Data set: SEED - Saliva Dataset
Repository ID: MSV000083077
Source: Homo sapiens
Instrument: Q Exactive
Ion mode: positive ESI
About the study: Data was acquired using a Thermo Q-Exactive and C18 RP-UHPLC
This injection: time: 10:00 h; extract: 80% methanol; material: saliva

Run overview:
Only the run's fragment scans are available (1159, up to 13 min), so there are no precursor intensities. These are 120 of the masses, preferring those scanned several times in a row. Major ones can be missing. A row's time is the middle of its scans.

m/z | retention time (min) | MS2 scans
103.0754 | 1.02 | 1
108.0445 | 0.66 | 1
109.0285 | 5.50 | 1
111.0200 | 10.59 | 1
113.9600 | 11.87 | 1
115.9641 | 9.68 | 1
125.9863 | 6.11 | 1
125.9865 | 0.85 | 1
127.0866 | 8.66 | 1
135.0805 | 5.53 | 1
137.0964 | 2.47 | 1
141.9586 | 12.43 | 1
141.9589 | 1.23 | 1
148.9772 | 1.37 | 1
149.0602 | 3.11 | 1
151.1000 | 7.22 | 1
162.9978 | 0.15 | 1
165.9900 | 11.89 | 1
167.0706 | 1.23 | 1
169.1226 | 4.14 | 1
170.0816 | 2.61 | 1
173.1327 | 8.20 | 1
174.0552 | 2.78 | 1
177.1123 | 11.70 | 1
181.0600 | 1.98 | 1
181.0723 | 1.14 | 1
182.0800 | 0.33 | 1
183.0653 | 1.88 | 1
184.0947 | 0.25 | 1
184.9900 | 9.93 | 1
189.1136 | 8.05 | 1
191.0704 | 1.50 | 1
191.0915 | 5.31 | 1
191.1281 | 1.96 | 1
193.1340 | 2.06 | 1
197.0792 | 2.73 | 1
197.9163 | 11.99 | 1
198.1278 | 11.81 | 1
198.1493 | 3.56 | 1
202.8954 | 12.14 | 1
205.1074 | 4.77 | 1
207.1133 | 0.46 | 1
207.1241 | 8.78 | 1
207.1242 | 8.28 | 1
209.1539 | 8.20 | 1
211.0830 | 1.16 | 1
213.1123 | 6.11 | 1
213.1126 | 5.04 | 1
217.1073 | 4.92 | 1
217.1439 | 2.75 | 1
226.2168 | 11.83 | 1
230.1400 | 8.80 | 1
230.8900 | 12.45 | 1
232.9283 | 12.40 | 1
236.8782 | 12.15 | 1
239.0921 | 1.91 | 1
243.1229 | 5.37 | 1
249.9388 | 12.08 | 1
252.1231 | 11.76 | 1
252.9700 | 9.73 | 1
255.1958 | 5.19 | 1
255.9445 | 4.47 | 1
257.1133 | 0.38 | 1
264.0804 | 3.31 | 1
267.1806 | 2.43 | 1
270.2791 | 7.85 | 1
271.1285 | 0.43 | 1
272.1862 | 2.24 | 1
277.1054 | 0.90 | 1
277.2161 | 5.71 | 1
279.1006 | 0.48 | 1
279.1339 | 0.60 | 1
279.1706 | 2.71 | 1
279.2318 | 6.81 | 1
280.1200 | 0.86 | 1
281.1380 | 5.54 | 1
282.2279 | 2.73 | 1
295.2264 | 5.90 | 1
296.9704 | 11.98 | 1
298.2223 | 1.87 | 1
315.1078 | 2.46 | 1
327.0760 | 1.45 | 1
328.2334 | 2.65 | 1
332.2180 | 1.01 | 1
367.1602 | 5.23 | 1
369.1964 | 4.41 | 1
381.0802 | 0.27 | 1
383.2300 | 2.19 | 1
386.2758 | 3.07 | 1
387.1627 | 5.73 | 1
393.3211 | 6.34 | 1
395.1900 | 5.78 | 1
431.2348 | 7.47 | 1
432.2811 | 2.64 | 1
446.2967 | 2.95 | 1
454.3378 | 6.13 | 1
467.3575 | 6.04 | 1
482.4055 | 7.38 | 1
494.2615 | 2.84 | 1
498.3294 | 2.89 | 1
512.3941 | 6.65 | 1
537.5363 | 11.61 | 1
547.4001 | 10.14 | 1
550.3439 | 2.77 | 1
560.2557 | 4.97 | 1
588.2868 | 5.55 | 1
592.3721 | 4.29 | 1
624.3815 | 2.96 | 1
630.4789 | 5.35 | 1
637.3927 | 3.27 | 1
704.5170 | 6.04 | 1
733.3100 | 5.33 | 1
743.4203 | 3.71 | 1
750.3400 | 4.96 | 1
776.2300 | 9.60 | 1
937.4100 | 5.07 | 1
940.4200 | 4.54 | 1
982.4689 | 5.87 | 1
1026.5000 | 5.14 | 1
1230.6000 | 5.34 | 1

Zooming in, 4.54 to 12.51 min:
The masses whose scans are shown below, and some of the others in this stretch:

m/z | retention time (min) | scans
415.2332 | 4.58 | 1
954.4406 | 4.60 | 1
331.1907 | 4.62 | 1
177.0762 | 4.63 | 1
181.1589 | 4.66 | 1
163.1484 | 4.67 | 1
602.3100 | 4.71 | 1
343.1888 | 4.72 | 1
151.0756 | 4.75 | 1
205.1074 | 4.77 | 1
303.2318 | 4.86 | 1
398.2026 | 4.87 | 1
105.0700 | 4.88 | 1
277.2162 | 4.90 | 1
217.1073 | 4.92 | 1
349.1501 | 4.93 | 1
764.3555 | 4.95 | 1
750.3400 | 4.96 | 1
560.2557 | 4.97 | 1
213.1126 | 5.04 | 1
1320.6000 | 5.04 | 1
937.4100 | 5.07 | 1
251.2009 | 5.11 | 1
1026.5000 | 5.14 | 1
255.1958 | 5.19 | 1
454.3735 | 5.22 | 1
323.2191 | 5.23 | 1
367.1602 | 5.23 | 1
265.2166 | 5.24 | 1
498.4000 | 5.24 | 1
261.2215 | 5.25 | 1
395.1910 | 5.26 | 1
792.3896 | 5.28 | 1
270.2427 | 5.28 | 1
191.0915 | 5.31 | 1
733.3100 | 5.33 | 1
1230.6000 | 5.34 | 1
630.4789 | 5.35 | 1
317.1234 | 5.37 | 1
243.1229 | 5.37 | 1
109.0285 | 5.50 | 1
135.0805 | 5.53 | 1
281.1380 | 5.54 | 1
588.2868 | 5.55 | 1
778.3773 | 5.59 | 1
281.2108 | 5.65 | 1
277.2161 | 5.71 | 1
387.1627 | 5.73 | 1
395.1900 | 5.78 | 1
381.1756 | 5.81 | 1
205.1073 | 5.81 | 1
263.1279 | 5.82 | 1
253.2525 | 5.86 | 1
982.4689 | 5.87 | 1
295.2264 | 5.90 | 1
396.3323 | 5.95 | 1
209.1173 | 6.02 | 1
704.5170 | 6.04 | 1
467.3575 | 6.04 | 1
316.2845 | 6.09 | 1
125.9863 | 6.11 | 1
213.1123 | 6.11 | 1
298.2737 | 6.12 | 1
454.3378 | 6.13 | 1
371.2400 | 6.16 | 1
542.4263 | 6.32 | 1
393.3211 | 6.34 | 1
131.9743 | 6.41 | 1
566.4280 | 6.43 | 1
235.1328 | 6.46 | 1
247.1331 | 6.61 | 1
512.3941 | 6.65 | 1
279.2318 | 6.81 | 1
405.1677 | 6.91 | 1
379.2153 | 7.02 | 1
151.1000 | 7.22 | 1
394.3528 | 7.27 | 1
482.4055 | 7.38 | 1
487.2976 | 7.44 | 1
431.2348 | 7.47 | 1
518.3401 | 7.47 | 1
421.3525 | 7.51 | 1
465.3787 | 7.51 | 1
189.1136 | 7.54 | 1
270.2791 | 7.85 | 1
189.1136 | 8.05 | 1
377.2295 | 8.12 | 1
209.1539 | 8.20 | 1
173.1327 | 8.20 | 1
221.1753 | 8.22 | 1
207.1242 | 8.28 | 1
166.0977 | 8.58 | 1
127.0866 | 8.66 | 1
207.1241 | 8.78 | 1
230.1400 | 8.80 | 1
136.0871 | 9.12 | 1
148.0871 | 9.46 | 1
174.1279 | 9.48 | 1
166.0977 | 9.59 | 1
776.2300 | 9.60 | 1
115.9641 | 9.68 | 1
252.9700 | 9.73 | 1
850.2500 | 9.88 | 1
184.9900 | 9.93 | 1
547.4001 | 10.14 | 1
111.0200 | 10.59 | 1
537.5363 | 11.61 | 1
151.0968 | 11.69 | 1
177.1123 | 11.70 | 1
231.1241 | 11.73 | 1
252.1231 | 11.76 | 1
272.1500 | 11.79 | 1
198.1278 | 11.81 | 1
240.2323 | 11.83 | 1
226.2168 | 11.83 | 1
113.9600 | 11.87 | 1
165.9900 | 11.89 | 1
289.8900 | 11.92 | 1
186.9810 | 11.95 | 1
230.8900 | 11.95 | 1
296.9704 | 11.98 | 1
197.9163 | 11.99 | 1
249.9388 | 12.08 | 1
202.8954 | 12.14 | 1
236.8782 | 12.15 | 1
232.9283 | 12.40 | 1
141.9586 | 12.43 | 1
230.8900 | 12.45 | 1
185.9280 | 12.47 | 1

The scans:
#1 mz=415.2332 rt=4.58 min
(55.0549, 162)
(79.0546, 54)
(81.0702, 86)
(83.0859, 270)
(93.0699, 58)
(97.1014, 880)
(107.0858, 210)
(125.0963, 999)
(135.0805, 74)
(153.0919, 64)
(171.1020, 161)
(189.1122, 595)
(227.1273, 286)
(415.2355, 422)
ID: The ion is C21H35O8+.
Peaks:
  415.2355 = C21H35O8+ (precursor)
  189.1122 = C9H17O4+
  171.1020 = C9H15O3+
  153.0919 = C9H13O2+
  135.0805 = C9H11O+
  125.0963 = C8H13O+
  107.0858 = C8H11+
  97.1014 = C7H13+
  93.0699 = C7H9+
  83.0859 = C6H11+
  81.0702 = C6H9+
  79.0546 = C6H7+
  55.0549 = C4H7+

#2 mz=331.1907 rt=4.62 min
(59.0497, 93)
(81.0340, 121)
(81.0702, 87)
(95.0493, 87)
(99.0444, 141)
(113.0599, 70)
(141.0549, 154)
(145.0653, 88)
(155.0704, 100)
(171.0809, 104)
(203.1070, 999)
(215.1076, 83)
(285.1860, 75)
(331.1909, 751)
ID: Tentatively 15-Hydroxy-7-oxodehydroabietic acid, CC(C)(O)c1ccc2c(c1)C(=O)CC1C(C)(C(=O)O)CCCC21C (C20H26O4, [M+H]+).
Chance of each structure for C20H26O4 [M+H]+:
  15-Hydroxy-7-oxodehydroabietic acid, CC(C)(O)c1ccc2c(c1)C(=O)CC1C(C)(C(=O)O)CCCC21C, p=0.52
  something else, p=0.48
Peaks:
  331.1909 = C20H27O4+ (precursor)
  285.1860 = C19H25O2+ (CH2O2 lost)
  215.1076 = C14H15O2+
  203.1070 = C13H15O2+
  171.0809 = C12H11O+
  155.0704 = C8H11O3+
  145.0653 = C10H9O+
  141.0549 = C7H9O3+
  113.0599 = C6H9O2+
  99.0444 = C5H7O2+
  95.0493 = C6H7O+
  81.0702 = C6H9+
  81.0340 = C5H5O+
  59.0497 = C3H7O+

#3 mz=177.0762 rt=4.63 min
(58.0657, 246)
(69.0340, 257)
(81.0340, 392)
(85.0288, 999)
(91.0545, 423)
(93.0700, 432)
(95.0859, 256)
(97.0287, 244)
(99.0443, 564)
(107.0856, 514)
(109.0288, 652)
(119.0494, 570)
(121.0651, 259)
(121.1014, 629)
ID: The ion is C7H13O5+.

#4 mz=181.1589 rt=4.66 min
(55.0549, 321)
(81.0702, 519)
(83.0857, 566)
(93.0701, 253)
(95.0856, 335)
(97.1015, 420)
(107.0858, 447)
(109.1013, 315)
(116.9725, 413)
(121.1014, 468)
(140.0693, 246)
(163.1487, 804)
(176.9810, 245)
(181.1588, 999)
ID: The ion is C12H21O+.
Peaks:
  181.1588 = C12H21O+ (precursor)
  163.1487 = C12H19+ (H2O lost)
  121.1014 = C9H13+ (C3H8O lost)
  109.1013 = C8H13+ (C4H8O lost)
  107.0858 = C8H11+ (C4H10O lost)
  97.1015 = C7H13+ (C5H8O lost)
  95.0856 = C7H11+ (C5H10O lost)
  93.0701 = C7H9+ (C5H12O lost)
  83.0857 = C6H11+ (C6H10O lost)
  81.0702 = C6H9+
  55.0549 = C4H7+

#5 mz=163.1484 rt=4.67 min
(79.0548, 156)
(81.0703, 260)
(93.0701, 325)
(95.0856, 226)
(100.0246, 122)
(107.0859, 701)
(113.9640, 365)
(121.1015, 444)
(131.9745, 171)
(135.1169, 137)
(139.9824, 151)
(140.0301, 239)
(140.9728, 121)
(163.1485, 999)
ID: The ion is C12H19+.
Peaks:
  163.1485 = C12H19+ (precursor)
  135.1169 = C10H15+ (C2H4 lost)
  121.1015 = C9H13+ (C3H6 lost)
  107.0859 = C8H11+ (C4H8 lost)
  95.0856 = C7H11+ (C5H8 lost)
  93.0701 = C7H9+ (C5H10 lost)
  81.0703 = C6H9+ (C6H10 lost)
  79.0548 = C6H7+ (C6H12 lost)

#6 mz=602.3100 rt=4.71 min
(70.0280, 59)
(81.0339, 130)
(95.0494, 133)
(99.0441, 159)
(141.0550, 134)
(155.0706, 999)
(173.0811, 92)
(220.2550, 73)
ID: Fragments with one fitting formula: 155.0706 C8H11O3+, 141.0550 C7H9O3+, 99.0441 C5H7O2+, 95.0494 C6H7O+, 81.0339 C5H5O+.

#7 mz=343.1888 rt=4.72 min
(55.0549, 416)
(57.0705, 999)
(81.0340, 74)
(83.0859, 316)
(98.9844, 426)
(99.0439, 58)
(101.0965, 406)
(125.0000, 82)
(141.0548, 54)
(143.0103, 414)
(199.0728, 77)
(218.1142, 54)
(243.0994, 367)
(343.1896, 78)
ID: Ion C14H32O7P+, likely [M+H]+ of C14H31O7P; structure open. Class: Organic phosphoric acids and derivatives.
Peaks:
  343.1896 = C14H32O7P+ (precursor)
  243.0994 = C8H20O6P+
  199.0728 = C6H16O5P+
  143.0103 = C2H8O5P+
  141.0548 = C7H9O3+
  125.0000 = C2H6O4P+
  101.0965 = C6H13O+
  99.0439 = C5H7O2+
  98.9844 = H4O4P+
  83.0859 = C6H11+
  81.0340 = C5H5O+
  57.0705 = C4H9+
  55.0549 = C4H7+

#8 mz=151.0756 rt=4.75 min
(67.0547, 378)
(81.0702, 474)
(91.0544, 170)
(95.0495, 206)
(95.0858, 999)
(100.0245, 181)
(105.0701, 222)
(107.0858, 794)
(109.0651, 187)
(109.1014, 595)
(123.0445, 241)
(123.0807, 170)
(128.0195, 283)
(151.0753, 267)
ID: Ion C9H11O2+, likely [M+H]+ of C9H10O2; structure open.
Peaks:
  151.0753 = C9H11O2+ (precursor)
  123.0807 = C8H11O+ (CO lost)
  123.0445 = C7H7O2+ (C2H4 lost)
  109.0651 = C7H9O+ (C2H2O lost)
  107.0858 = C8H11+ (CO2 lost)
  105.0701 = C8H9+ (CH2O2 lost)
  95.0858 = C7H11+ (C2O2 lost)
  95.0495 = C6H7O+ (C3H4O lost)
  91.0544 = C7H7+ (C2H4O2 lost)
  81.0702 = C6H9+ (C3H2O2 lost)
  67.0547 = C5H7+ (C4H4O2 lost)

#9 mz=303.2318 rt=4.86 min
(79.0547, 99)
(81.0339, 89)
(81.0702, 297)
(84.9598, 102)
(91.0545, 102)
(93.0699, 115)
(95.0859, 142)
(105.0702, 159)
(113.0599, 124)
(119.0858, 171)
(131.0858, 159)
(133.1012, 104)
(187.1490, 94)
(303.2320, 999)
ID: The ion is C20H31O2+.
Peaks:
  303.2320 = C20H31O2+ (precursor)
  187.1490 = C14H19+
  133.1012 = C10H13+
  131.0858 = C10H11+
  119.0858 = C9H11+
  113.0599 = C6H9O2+
  105.0702 = C8H9+
  95.0859 = C7H11+
  93.0699 = C7H9+
  91.0545 = C7H7+
  81.0702 = C6H9+
  81.0339 = C5H5O+
  79.0547 = C6H7+

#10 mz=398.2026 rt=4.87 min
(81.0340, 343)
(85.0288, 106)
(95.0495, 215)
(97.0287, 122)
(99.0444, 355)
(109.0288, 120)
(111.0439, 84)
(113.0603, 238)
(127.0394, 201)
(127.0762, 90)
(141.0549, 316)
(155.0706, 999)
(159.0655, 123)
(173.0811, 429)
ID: Ion C16H32NO10+, likely [M+NH4]+ of C16H28O10; structure open.
Peaks:
  173.0811 = C8H13O4+
  159.0655 = C7H11O4+
  155.0706 = C8H11O3+
  141.0549 = C7H9O3+
  127.0762 = C7H11O2+
  127.0394 = C6H7O3+
  113.0603 = C6H9O2+
  111.0439 = C6H7O2+
  109.0288 = C6H5O2+
  99.0444 = C5H7O2+
  97.0287 = C5H5O2+
  95.0495 = C6H7O+
  85.0288 = C4H5O2+
  81.0340 = C5H5O+

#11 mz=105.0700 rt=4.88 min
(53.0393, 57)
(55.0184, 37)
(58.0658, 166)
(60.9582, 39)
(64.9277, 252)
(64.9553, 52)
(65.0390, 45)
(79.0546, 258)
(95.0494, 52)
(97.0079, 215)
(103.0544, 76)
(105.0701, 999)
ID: The ion is C8H9+.

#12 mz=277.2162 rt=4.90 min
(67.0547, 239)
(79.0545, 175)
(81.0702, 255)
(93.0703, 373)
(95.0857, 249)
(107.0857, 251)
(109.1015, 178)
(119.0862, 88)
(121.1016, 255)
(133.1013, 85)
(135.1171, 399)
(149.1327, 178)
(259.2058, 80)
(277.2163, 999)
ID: FA 18:3;O, C18H30O3, [M+H-H2O]+ (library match). Belongs to fatty acid.
Peaks:
  277.2163 = C18H29O2+ (precursor)
  259.2058 = C18H27O+ (H2O lost)
  149.1327 = C11H17+
  135.1171 = C10H15+
  133.1013 = C10H13+
  121.1016 = C9H13+
  119.0862 = C9H11+
  109.1015 = C8H13+
  107.0857 = C8H11+
  95.0857 = C7H11+
  93.0703 = C7H9+
  81.0702 = C6H9+
  79.0545 = C6H7+
  67.0547 = C5H7+

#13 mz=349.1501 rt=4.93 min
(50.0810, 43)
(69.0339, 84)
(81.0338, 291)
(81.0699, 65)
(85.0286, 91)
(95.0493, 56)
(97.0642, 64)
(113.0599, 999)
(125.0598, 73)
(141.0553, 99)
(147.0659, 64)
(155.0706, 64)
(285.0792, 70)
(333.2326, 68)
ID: Ion formula probably C15H25O9+. This scan alone may not settle the call.
Peaks:
  155.0706 = C8H11O3+
  147.0659 = C6H11O4+
  141.0553 = C7H9O3+
  125.0598 = C7H9O2+
  113.0599 = C6H9O2+
  97.0642 = C6H9O+
  95.0493 = C6H7O+
  85.0286 = C4H5O2+
  81.0699 = C6H9+
  81.0338 = C5H5O+
  69.0339 = C4H5O+

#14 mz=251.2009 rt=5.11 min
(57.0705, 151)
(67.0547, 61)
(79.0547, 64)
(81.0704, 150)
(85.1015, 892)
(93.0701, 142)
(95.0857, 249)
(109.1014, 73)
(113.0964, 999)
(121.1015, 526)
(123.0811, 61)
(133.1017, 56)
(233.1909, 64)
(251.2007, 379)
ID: The ion is C16H27O2+.
Peaks:
  251.2007 = C16H27O2+ (precursor)
  233.1909 = C16H25O+ (H2O lost)
  133.1017 = C10H13+
  123.0811 = C8H11O+
  121.1015 = C9H13+
  113.0964 = C7H13O+
  109.1014 = C8H13+
  95.0857 = C7H11+
  93.0701 = C7H9+
  85.1015 = C6H13+
  81.0704 = C6H9+
  79.0547 = C6H7+
  67.0547 = C5H7+
  57.0705 = C4H9+

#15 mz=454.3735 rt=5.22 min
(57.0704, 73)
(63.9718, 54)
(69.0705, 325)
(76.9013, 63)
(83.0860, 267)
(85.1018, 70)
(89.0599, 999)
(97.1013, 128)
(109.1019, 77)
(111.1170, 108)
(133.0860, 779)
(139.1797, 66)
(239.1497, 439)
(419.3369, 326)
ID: Ion C23H52NO7+, likely [M+NH4]+ of C23H48O7; structure open.
Peaks:
  419.3369 = C23H47O6+ (H2O + NH3 lost)
  239.1497 = C10H23O6+
  133.0860 = C6H13O3+
  111.1170 = C8H15+
  109.1019 = C8H13+
  97.1013 = C7H13+
  89.0599 = C4H9O2+
  85.1018 = C6H13+
  83.0860 = C6H11+
  69.0705 = C5H9+
  57.0704 = C4H9+

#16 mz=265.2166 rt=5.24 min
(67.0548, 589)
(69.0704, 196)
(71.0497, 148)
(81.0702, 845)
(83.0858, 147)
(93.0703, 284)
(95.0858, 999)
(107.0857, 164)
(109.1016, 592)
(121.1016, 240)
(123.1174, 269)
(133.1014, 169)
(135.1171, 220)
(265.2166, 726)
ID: The ion is C17H29O2+. Class: Fatty Acyls.
Peaks:
  265.2166 = C17H29O2+ (precursor)
  135.1171 = C10H15+
  133.1014 = C10H13+
  123.1174 = C9H15+
  121.1016 = C9H13+
  109.1016 = C8H13+
  107.0857 = C8H11+
  95.0858 = C7H11+
  93.0703 = C7H9+
  83.0858 = C6H11+
  81.0702 = C6H9+
  71.0497 = C4H7O+
  69.0704 = C5H9+
  67.0548 = C5H7+

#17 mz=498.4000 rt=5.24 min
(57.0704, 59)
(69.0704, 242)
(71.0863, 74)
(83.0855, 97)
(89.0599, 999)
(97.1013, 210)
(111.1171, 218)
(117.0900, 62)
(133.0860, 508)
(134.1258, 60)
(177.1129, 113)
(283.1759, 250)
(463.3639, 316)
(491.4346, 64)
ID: Ion C25H56NO8+, likely [M+NH4]+ of C25H52O8; structure open.
Chance of each structure for C25H52O8 [M+NH4]+:
  CCCCCCCCCCCC(O)COCCOCCOCCOCCOCCOCCO (in silico), p=0.08
  CCCCCCCCCCC(O)CCOCCOCCOCCOCCOCCOCCO (in silico), p=0.05
  something else, p=0.87
Peaks:
  463.3639 = C25H51O7+ (H2O + NH3 lost)
  283.1759 = C12H27O7+
  177.1129 = C8H17O4+
  133.0860 = C6H13O3+
  111.1171 = C8H15+
  97.1013 = C7H13+
  89.0599 = C4H9O2+
  83.0855 = C6H11+
  71.0863 = C5H11+
  69.0704 = C5H9+
  57.0704 = C4H9+

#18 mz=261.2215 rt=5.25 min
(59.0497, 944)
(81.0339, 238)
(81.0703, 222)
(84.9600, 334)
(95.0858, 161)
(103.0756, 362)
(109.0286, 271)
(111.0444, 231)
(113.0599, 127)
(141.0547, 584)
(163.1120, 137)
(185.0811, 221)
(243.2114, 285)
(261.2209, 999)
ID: The ion is C18H29O+.
Peaks:
  261.2209 = C18H29O+ (precursor)
  243.2114 = C18H27+ (H2O lost)
  163.1120 = C11H15O+ (C7H14 lost)
  95.0858 = C7H11+
  81.0703 = C6H9+
  81.0339 = C5H5O+
  59.0497 = C3H7O+

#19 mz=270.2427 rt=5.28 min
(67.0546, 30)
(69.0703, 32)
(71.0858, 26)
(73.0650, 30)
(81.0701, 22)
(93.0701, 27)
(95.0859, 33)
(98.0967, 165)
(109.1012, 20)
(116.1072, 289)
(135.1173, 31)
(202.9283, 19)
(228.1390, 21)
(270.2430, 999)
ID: Ion C16H32NO2+, likely [M+H]+ of C16H31NO2; structure open.
Chance of each structure for C16H33NO3 [M+H-H2O]+:
  N,N-bis(2-hydroxypropyl)decanamide, CCCCCCCCCC(=O)N(CC(C)O)CC(C)O, p=0.16
  something else, p=0.84
Peaks:
  270.2430 = C16H32NO2+ (precursor)
  135.1173 = C10H15+
  116.1072 = C6H14NO+
  109.1012 = C8H13+
  98.0967 = C6H12N+
  95.0859 = C7H11+
  93.0701 = C7H9+
  81.0701 = C6H9+
  73.0650 = C4H9O+
  71.0858 = C5H11+
  69.0703 = C5H9+
  67.0546 = C5H7+

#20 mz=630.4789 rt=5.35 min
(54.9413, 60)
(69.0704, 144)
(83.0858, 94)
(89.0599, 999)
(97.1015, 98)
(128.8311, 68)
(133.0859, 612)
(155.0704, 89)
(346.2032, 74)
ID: Ion C31H68NO11+, likely [M+NH4]+ of C31H64O11; structure open.
Chance of each structure for C31H64O11 [M+NH4]+:
  CCCCCCCCCCCOCCOCCOCCOCCOCCOCCOCCOCCOCCOCCO, p=0.46
  CCCCCC(CCCCC)OCCOCCOCCOCCOCCOCCOCCOCCOCCOCCO, p=0.04
  something else, p=0.50
Peaks:
  155.0704 = C8H11O3+
  133.0859 = C6H13O3+
  97.1015 = C7H13+
  89.0599 = C4H9O2+
  83.0858 = C6H11+
  69.0704 = C5H9+

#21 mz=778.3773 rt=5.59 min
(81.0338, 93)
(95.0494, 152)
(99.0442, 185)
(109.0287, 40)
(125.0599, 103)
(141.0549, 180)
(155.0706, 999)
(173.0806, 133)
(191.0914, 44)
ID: Fragments with one fitting formula: 155.0706 C8H11O3+, 141.0549 C7H9O3+, 125.0599 C7H9O2+, 99.0442 C5H7O2+, 95.0494 C6H7O+, 81.0338 C5H5O+.

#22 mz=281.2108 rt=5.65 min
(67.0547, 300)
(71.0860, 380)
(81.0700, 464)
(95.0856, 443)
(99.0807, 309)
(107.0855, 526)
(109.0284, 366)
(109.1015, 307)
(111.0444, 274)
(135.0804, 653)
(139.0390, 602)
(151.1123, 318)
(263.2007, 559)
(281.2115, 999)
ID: The ion is C17H29O3+.
Peaks:
  281.2115 = C17H29O3+ (precursor)
  263.2007 = C17H27O2+ (H2O lost)
  151.1123 = C10H15O+
  139.0390 = C7H7O3+
  135.0804 = C9H11O+
  111.0444 = C6H7O2+
  109.1015 = C8H13+
  109.0284 = C6H5O2+
  107.0855 = C8H11+
  99.0807 = C6H11O+
  95.0856 = C7H11+
  81.0700 = C6H9+
  71.0860 = C5H11+
  67.0547 = C5H7+

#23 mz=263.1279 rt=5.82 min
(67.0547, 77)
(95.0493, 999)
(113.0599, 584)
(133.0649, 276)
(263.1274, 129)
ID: The ion is C15H19O4+.
Peaks:
  263.1274 = C15H19O4+ (precursor)
  133.0649 = C9H9O+
  113.0599 = C6H9O2+
  95.0493 = C6H7O+
  67.0547 = C5H7+

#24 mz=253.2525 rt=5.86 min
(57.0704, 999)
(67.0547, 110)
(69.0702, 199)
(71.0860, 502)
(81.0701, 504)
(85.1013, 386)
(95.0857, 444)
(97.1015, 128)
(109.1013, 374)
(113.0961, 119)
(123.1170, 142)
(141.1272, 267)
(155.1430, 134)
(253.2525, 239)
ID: The ion is C17H33O+. Class: Fatty Acyls.
Peaks:
  253.2525 = C17H33O+ (precursor)
  155.1430 = C10H19O+ (C7H14 lost)
  141.1272 = C9H17O+
  123.1170 = C9H15+
  113.0961 = C7H13O+
  109.1013 = C8H13+
  97.1015 = C7H13+
  95.0857 = C7H11+
  85.1013 = C6H13+
  81.0701 = C6H9+
  71.0860 = C5H11+
  69.0702 = C5H9+
  67.0547 = C5H7+
  57.0704 = C4H9+

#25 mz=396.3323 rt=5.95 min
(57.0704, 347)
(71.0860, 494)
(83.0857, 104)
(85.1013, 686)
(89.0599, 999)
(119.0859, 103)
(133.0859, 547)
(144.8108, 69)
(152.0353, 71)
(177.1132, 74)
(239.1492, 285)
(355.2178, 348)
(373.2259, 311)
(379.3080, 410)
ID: Ion C20H46NO6+, likely [M+NH4]+ of C20H42O6; structure open. Class: Organooxygen compounds.
Chance of each structure for C20H42O6 [M+NH4]+:
  2-[2-[2-[2-(2-decoxyethoxy)ethoxy]ethoxy]ethoxy]ethanol, CCCCCCCCCCOCCOCCOCCOCCOCCO, p=0.52
  CCCCC(C)CCCCOCCOCCOCCOCCOCCO, p=0.06
  CCCCCCC(C)CCOCCOCCOCCOCCOCCO, p=0.05
  CC(C)CCCCCCCOCCOCCOCCOCCOCCO, p=0.04
  CCCCCC(C)CCCOCCOCCOCCOCCOCCO, p=0.04
  something else, p=0.29
Peaks:
  239.1492 = C10H23O6+
  177.1132 = C8H17O4+
  133.0859 = C6H13O3+
  119.0859 = C9H11+
  89.0599 = C4H9O2+
  85.1013 = C6H13+
  83.0857 = C6H11+
  71.0860 = C5H11+
  57.0704 = C4H9+

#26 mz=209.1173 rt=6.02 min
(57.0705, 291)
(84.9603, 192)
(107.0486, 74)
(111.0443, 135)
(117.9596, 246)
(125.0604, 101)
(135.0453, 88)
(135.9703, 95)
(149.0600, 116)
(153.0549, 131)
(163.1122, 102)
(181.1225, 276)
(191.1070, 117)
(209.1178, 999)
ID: The ion is C12H17O3+.
Peaks:
  209.1178 = C12H17O3+ (precursor)
  191.1070 = C12H15O2+ (H2O lost)
  181.1225 = C11H17O2+ (CO lost)
  163.1122 = C11H15O+ (CH2O2 lost)
  153.0549 = C8H9O3+ (C4H8 lost)
  149.0600 = C9H9O2+ (C3H8O lost)
  135.0453 = C8H7O2+ (C4H10O lost)
  125.0604 = C7H9O2+ (C5H8O lost)
  111.0443 = C6H7O2+ (C6H10O lost)
  107.0486 = C7H7O+
  57.0705 = C4H9+

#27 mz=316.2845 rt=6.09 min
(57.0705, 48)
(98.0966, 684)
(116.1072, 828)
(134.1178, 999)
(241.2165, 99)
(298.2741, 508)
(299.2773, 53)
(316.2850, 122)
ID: Likely N,N-bis(2-hydroxypropyl)dodecanamide, CCCCCCCCCCCC(=O)N(CC(C)O)CC(C)O or a close isomer (C18H37NO3, [M+H]+). Class: Fatty Acyls.
Peaks:
  316.2850 = C18H38NO3+ (precursor)
  298.2741 = C18H36NO2+ (H2O lost)
  241.2165 = C15H29O2+ (C3H9NO lost)
  134.1178 = C6H16NO2+
  116.1072 = C6H14NO+
  98.0966 = C6H12N+
  57.0705 = C4H9+

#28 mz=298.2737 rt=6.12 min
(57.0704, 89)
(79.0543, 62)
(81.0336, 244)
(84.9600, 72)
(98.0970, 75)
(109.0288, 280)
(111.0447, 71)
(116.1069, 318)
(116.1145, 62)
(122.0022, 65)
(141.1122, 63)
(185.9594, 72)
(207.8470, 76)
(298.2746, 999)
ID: Ion formula probably C18H36NO2+.
Peaks:
  298.2746 = C18H36NO2+ (precursor)
  116.1069 = C6H14NO+
  111.0447 = C6H7O2+
  98.0970 = C6H12N+
  81.0336 = C5H5O+
  79.0543 = C6H7+
  57.0704 = C4H9+

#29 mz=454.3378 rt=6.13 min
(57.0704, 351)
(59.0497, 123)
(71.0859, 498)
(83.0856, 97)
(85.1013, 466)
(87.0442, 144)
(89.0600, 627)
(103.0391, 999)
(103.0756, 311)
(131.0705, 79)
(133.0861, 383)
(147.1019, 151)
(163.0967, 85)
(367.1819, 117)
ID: Ion C22H48NO8+, likely [M+NH4]+ of C22H44O8; structure open. Class: Carboxylic acids and derivatives.
Chance of each structure for C22H44O8 [M+NH4]+:
  CCCCCCCCCCOCCOCCOCCOCCOCCOCC(=O)O, p=0.24
  something else, p=0.76
Peaks:
  163.0967 = C7H15O4+
  147.1019 = C7H15O3+
  133.0861 = C6H13O3+
  131.0705 = C6H11O3+
  103.0756 = C5H11O2+
  103.0391 = C4H7O3+
  89.0600 = C4H9O2+
  87.0442 = C4H7O2+
  85.1013 = C6H13+
  83.0856 = C6H11+
  71.0859 = C5H11+
  59.0497 = C3H7O+
  57.0704 = C4H9+

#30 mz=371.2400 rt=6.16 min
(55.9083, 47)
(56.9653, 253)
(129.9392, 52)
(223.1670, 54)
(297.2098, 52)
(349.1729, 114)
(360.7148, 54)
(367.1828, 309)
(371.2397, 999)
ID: Ion formula probably C18H36NaO6+. Another ion of the same compound would help confirm this.

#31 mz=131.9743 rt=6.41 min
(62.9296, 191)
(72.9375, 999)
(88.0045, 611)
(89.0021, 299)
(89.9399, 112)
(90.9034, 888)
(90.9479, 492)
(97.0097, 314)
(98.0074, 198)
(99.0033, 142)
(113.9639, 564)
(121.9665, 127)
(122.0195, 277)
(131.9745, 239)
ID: Reads as inorganic or metal-containing ion.

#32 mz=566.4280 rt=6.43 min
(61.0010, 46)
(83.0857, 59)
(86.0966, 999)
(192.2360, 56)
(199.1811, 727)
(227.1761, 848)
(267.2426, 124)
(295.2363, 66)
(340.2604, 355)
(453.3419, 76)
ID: Ion C30H56N5O5+, likely [M+H]+ of C30H55N5O5; structure open. Class: Carboxylic acids and derivatives.
Chance of each structure for C30H55N5O5 [M+H]+:
  CC(C)CC1NC(=O)C(CC(C)C)NC(=O)C(CC(C)C)NC(=O)C(CC(C)C)NC(=O)C(CC(C)C)NC1=O, p=0.19
  Viscumamide, CCC(C)C1NC(=O)C(CC(C)C)NC(=O)C(C(C)CC)NC(=O)C(CC(C)C)NC(=O)C(CC(C)C)NC1=O, p=0.13
  Clavatustide C, CCC(C)C1NC(=O)C(CC(C)C)NC(=O)C(CC(C)C)NC(=O)C(CC(C)C)NC(=O)C(C(C)CC)NC1=O, p=0.07
  Cyclo-(L-Ile-Leu-Leu-Leu-Leu), CCC(C)C1NC(=O)C(CC(C)C)NC(=O)C(CC(C)C)NC(=O)C(CC(C)C)NC(=O)C(CC(C)C)NC1=O, p=0.07
  something else, p=0.54
Peaks:
  340.2604 = C18H34N3O3+
  227.1761 = C12H23N2O2+
  199.1811 = C11H23N2O+
  86.0966 = C5H12N+
  83.0857 = C6H11+

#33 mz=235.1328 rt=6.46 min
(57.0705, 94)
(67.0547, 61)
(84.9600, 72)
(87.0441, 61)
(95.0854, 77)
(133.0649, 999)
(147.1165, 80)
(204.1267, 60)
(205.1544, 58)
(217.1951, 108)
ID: The ion is C14H19O3+.
Peaks:
  147.1165 = C11H15+ (C3H4O3 lost)
  133.0649 = C9H9O+
  95.0854 = C7H11+
  87.0441 = C4H7O2+
  67.0547 = C5H7+
  57.0705 = C4H9+

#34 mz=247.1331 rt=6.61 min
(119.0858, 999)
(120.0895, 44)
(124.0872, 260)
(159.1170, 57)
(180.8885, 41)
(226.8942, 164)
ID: Ion formula probably C15H19O3+.
Peaks:
  159.1170 = C12H15+ (C3H4O3 lost)
  119.0858 = C9H11+

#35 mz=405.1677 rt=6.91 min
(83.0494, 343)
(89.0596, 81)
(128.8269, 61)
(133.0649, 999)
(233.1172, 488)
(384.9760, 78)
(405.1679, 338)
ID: Fragments with one fitting formula: 89.0596 C4H9O2+, 83.0494 C5H7O+. Ranked ion formulas (unconfirmed): C18H30O8P+ 0.44; C23H26NaO5+ 0.17.

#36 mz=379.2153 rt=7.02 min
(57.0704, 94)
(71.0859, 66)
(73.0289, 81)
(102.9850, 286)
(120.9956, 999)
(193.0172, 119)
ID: Ion C18H35O6S+, likely [M+H]+ of C18H34O6S; structure open. Class: Carboxylic acids and derivatives.
Chance of each structure for C18H34O6S [M+H]+:
  CCCCCCCCCCCCOC(=O)CCS(=O)(=O)CCC(=O)O (in silico), p=0.22
  something else, p=0.78
Peaks:
  193.0172 = C6H9O5S+
  120.9956 = C3H5O3S+
  102.9850 = C3H3O2S+
  73.0289 = C3H5O2+
  71.0859 = C5H11+
  57.0704 = C4H9+

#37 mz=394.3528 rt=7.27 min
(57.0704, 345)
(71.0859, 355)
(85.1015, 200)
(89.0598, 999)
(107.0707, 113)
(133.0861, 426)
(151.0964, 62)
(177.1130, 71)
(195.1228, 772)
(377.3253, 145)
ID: Ion C21H48NO5+, likely [M+NH4]+ of C21H44O5; structure open.
Peaks:
  195.1228 = C8H19O5+
  151.0964 = C6H15O4+
  107.0707 = C4H11O3+
  85.1015 = C6H13+
  71.0859 = C5H11+
  57.0704 = C4H9+

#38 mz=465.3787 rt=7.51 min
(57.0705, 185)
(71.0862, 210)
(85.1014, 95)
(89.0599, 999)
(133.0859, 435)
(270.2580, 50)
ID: Ion C25H53O7+, likely [M+H]+ of C25H52O7; structure open. Class: Organooxygen compounds.
Peaks:
  85.1014 = C6H13+
  71.0862 = C5H11+
  57.0705 = C4H9+

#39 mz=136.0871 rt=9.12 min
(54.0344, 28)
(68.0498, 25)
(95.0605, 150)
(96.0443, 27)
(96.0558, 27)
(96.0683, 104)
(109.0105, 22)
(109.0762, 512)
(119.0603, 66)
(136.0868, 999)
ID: Ion C7H10N3+, likely [M+H]+ of C7H9N3; structure open.
Chance of each structure for C7H9N3 [M+H]+:
  3-(1-methylimidazol-2-yl)propanenitrile, Cn1ccnc1CCC#N, p=0.05
  4-(1H-imidazol-5-yl)butanenitrile, N#CCCCc1cnc[nH]1, p=0.04
  3-(1-methylimidazol-4-yl)propanenitrile, Cn1cnc(CCC#N)c1, p=0.04
  3-(3-methylimidazol-4-yl)propanenitrile, Cn1cncc1CCC#N, p=0.03
  something else, p=0.84
Peaks:
  136.0868 = C7H10N3+ (precursor)
  119.0603 = C7H7N2+ (NH3 lost)
  109.0762 = C6H9N2+ (HCN lost)
  96.0558 = C4H6N3+ (C3H4 lost)
  95.0605 = C5H7N2+ (C2H3N lost)
  68.0498 = C4H6N+ (C3H4N2 lost)
  54.0344 = C3H4N+ (C4H6N2 lost)

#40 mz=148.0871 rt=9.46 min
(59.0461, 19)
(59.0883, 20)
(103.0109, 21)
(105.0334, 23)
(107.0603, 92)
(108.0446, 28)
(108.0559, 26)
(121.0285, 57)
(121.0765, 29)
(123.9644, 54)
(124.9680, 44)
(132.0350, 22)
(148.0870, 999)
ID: The ion is C8H10N3+. This scan alone may not settle the call.

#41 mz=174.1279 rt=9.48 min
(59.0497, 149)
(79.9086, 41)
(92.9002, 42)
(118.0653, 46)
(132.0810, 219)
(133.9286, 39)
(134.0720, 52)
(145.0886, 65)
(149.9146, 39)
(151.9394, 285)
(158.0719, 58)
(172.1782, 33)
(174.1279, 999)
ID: Ion formula probably C12H16N+.

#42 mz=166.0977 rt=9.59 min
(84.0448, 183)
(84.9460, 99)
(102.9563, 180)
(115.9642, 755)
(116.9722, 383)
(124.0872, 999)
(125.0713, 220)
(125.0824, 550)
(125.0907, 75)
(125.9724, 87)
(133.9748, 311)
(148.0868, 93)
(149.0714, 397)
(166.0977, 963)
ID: The ion is C8H12N3O+. This scan alone may not settle the call.

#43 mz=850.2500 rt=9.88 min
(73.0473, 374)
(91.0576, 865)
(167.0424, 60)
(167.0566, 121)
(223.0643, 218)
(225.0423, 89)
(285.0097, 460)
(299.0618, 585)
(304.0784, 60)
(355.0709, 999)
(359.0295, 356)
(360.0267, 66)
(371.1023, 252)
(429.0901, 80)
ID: Reads as siloxane background ion.

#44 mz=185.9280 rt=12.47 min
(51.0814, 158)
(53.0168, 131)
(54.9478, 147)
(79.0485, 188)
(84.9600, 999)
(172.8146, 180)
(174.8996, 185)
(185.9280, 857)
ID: Reads as inorganic or metal-containing ion.

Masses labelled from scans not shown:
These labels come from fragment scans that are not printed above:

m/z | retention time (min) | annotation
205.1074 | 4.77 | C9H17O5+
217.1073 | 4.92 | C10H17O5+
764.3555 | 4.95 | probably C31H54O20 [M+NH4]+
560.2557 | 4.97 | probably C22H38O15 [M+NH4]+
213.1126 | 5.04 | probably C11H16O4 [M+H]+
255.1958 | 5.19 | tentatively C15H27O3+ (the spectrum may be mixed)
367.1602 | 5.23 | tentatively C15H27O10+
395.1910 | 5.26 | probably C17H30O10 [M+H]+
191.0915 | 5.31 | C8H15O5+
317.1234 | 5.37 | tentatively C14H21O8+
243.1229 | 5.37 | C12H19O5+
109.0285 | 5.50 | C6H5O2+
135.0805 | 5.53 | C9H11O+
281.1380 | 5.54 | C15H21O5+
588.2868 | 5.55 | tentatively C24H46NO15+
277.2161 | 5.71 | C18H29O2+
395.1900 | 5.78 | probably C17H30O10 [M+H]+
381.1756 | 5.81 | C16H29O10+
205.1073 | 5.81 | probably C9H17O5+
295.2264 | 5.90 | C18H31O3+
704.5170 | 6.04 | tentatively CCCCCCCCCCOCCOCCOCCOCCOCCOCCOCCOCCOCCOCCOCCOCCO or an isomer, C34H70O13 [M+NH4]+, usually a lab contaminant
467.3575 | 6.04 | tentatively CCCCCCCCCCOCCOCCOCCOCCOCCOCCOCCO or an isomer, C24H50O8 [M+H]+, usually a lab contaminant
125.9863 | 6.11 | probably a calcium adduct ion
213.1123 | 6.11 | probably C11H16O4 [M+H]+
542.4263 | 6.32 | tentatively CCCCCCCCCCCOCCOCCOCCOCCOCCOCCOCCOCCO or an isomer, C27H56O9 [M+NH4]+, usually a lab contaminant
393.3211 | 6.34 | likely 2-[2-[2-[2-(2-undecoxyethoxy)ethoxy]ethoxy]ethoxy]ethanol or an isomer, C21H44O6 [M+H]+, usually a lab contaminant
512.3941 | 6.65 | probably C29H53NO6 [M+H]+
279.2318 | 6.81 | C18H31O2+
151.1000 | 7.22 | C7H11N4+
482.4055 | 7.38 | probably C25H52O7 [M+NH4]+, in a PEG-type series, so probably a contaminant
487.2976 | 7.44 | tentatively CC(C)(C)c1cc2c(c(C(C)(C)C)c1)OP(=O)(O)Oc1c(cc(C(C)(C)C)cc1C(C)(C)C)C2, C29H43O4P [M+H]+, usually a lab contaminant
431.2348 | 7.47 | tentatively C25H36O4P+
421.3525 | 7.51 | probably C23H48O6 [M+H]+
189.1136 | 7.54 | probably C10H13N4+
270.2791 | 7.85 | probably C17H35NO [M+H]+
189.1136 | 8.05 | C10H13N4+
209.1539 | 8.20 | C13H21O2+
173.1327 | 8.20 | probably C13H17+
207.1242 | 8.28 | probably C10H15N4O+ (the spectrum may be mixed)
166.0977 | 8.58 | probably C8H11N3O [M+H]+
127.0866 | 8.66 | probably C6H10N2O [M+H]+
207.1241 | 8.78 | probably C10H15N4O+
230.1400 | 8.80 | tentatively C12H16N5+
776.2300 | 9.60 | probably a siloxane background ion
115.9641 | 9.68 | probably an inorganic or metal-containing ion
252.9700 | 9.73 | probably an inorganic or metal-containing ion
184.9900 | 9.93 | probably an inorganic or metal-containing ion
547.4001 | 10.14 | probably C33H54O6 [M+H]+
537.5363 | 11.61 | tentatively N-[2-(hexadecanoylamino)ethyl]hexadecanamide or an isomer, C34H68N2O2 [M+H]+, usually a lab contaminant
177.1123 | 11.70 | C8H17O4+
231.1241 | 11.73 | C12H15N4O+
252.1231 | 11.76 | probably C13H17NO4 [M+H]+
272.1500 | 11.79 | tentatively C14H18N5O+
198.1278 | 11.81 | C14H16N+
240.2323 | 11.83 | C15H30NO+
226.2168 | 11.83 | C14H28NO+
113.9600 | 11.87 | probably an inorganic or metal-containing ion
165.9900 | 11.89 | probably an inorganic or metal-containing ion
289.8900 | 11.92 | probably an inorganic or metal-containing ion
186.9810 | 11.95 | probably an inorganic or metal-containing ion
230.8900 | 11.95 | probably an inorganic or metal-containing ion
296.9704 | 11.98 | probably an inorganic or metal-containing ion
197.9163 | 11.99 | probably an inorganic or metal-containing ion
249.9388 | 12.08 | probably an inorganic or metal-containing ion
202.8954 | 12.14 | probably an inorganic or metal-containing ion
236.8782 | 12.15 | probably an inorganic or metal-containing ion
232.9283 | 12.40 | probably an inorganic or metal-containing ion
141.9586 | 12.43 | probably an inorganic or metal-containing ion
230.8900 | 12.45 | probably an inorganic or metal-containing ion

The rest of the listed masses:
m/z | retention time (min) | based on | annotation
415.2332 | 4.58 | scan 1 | C21H35O8+
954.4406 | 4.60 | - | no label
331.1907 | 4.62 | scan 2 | tentatively 15-Hydroxy-7-oxodehydroabietic acid, C20H26O4 [M+H]+
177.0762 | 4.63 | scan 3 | probably C7H13O5+
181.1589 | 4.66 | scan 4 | C12H21O+
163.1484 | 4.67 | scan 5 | C12H19+
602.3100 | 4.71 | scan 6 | no label
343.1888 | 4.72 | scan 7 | probably C14H31O7P [M+H]+
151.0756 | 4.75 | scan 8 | probably C9H10O2 [M+H]+
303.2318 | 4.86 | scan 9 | C20H31O2+
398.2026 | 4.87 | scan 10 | probably C16H28O10 [M+NH4]+
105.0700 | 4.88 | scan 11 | probably C8H9+
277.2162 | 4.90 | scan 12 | putatively FA 18:3;O, C18H30O3 [M+H-H2O]+
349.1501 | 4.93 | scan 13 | tentatively C15H25O9+
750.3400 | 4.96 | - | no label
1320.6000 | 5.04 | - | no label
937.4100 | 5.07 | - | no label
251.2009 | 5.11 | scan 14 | C16H27O2+
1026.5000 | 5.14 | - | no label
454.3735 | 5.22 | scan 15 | probably C23H48O7 [M+NH4]+
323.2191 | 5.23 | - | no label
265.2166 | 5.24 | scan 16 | C17H29O2+
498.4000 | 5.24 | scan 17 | probably C25H52O8 [M+NH4]+
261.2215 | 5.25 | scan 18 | C18H29O+
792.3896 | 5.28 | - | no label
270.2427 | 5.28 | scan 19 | probably C16H31NO2 [M+H]+
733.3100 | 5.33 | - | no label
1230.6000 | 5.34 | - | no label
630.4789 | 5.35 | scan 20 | probably C31H64O11 [M+NH4]+
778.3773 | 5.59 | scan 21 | no label
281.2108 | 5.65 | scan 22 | C17H29O3+
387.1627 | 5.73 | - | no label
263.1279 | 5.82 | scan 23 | C15H19O4+
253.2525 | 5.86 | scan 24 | C17H33O+
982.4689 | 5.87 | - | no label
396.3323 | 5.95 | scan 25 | probably C20H42O6 [M+NH4]+
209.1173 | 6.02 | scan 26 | C12H17O3+
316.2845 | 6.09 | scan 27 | likely N,N-bis(2-hydroxypropyl)dodecanamide or an isomer, C18H37NO3 [M+H]+, usually a lab contaminant
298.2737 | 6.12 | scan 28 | tentatively C18H36NO2+
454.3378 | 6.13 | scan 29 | probably C22H44O8 [M+NH4]+
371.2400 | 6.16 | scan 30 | tentatively C18H36NaO6+
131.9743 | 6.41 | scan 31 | probably an inorganic or metal-containing ion
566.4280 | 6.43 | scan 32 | probably C30H55N5O5 [M+H]+
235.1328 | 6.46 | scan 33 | C14H19O3+
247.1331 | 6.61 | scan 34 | tentatively C15H19O3+
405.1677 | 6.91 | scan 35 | no label
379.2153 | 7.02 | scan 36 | probably C18H34O6S [M+H]+
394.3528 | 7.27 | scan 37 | probably C21H44O5 [M+NH4]+, in a PEG-type series, so probably a contaminant
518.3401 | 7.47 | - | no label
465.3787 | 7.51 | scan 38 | probably C25H52O7 [M+H]+
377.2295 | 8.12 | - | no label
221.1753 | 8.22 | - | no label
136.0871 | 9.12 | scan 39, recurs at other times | probably C7H9N3 [M+H]+ (perhaps background, or a peak's tail)
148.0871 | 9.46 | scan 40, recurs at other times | probably C8H10N3+ (perhaps background, or a peak's tail)
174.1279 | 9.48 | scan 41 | tentatively C12H16N+
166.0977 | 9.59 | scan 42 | probably C8H12N3O+
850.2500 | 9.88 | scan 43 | probably a siloxane background ion
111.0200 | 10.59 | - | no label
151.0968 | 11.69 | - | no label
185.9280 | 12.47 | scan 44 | probably an inorganic or metal-containing ion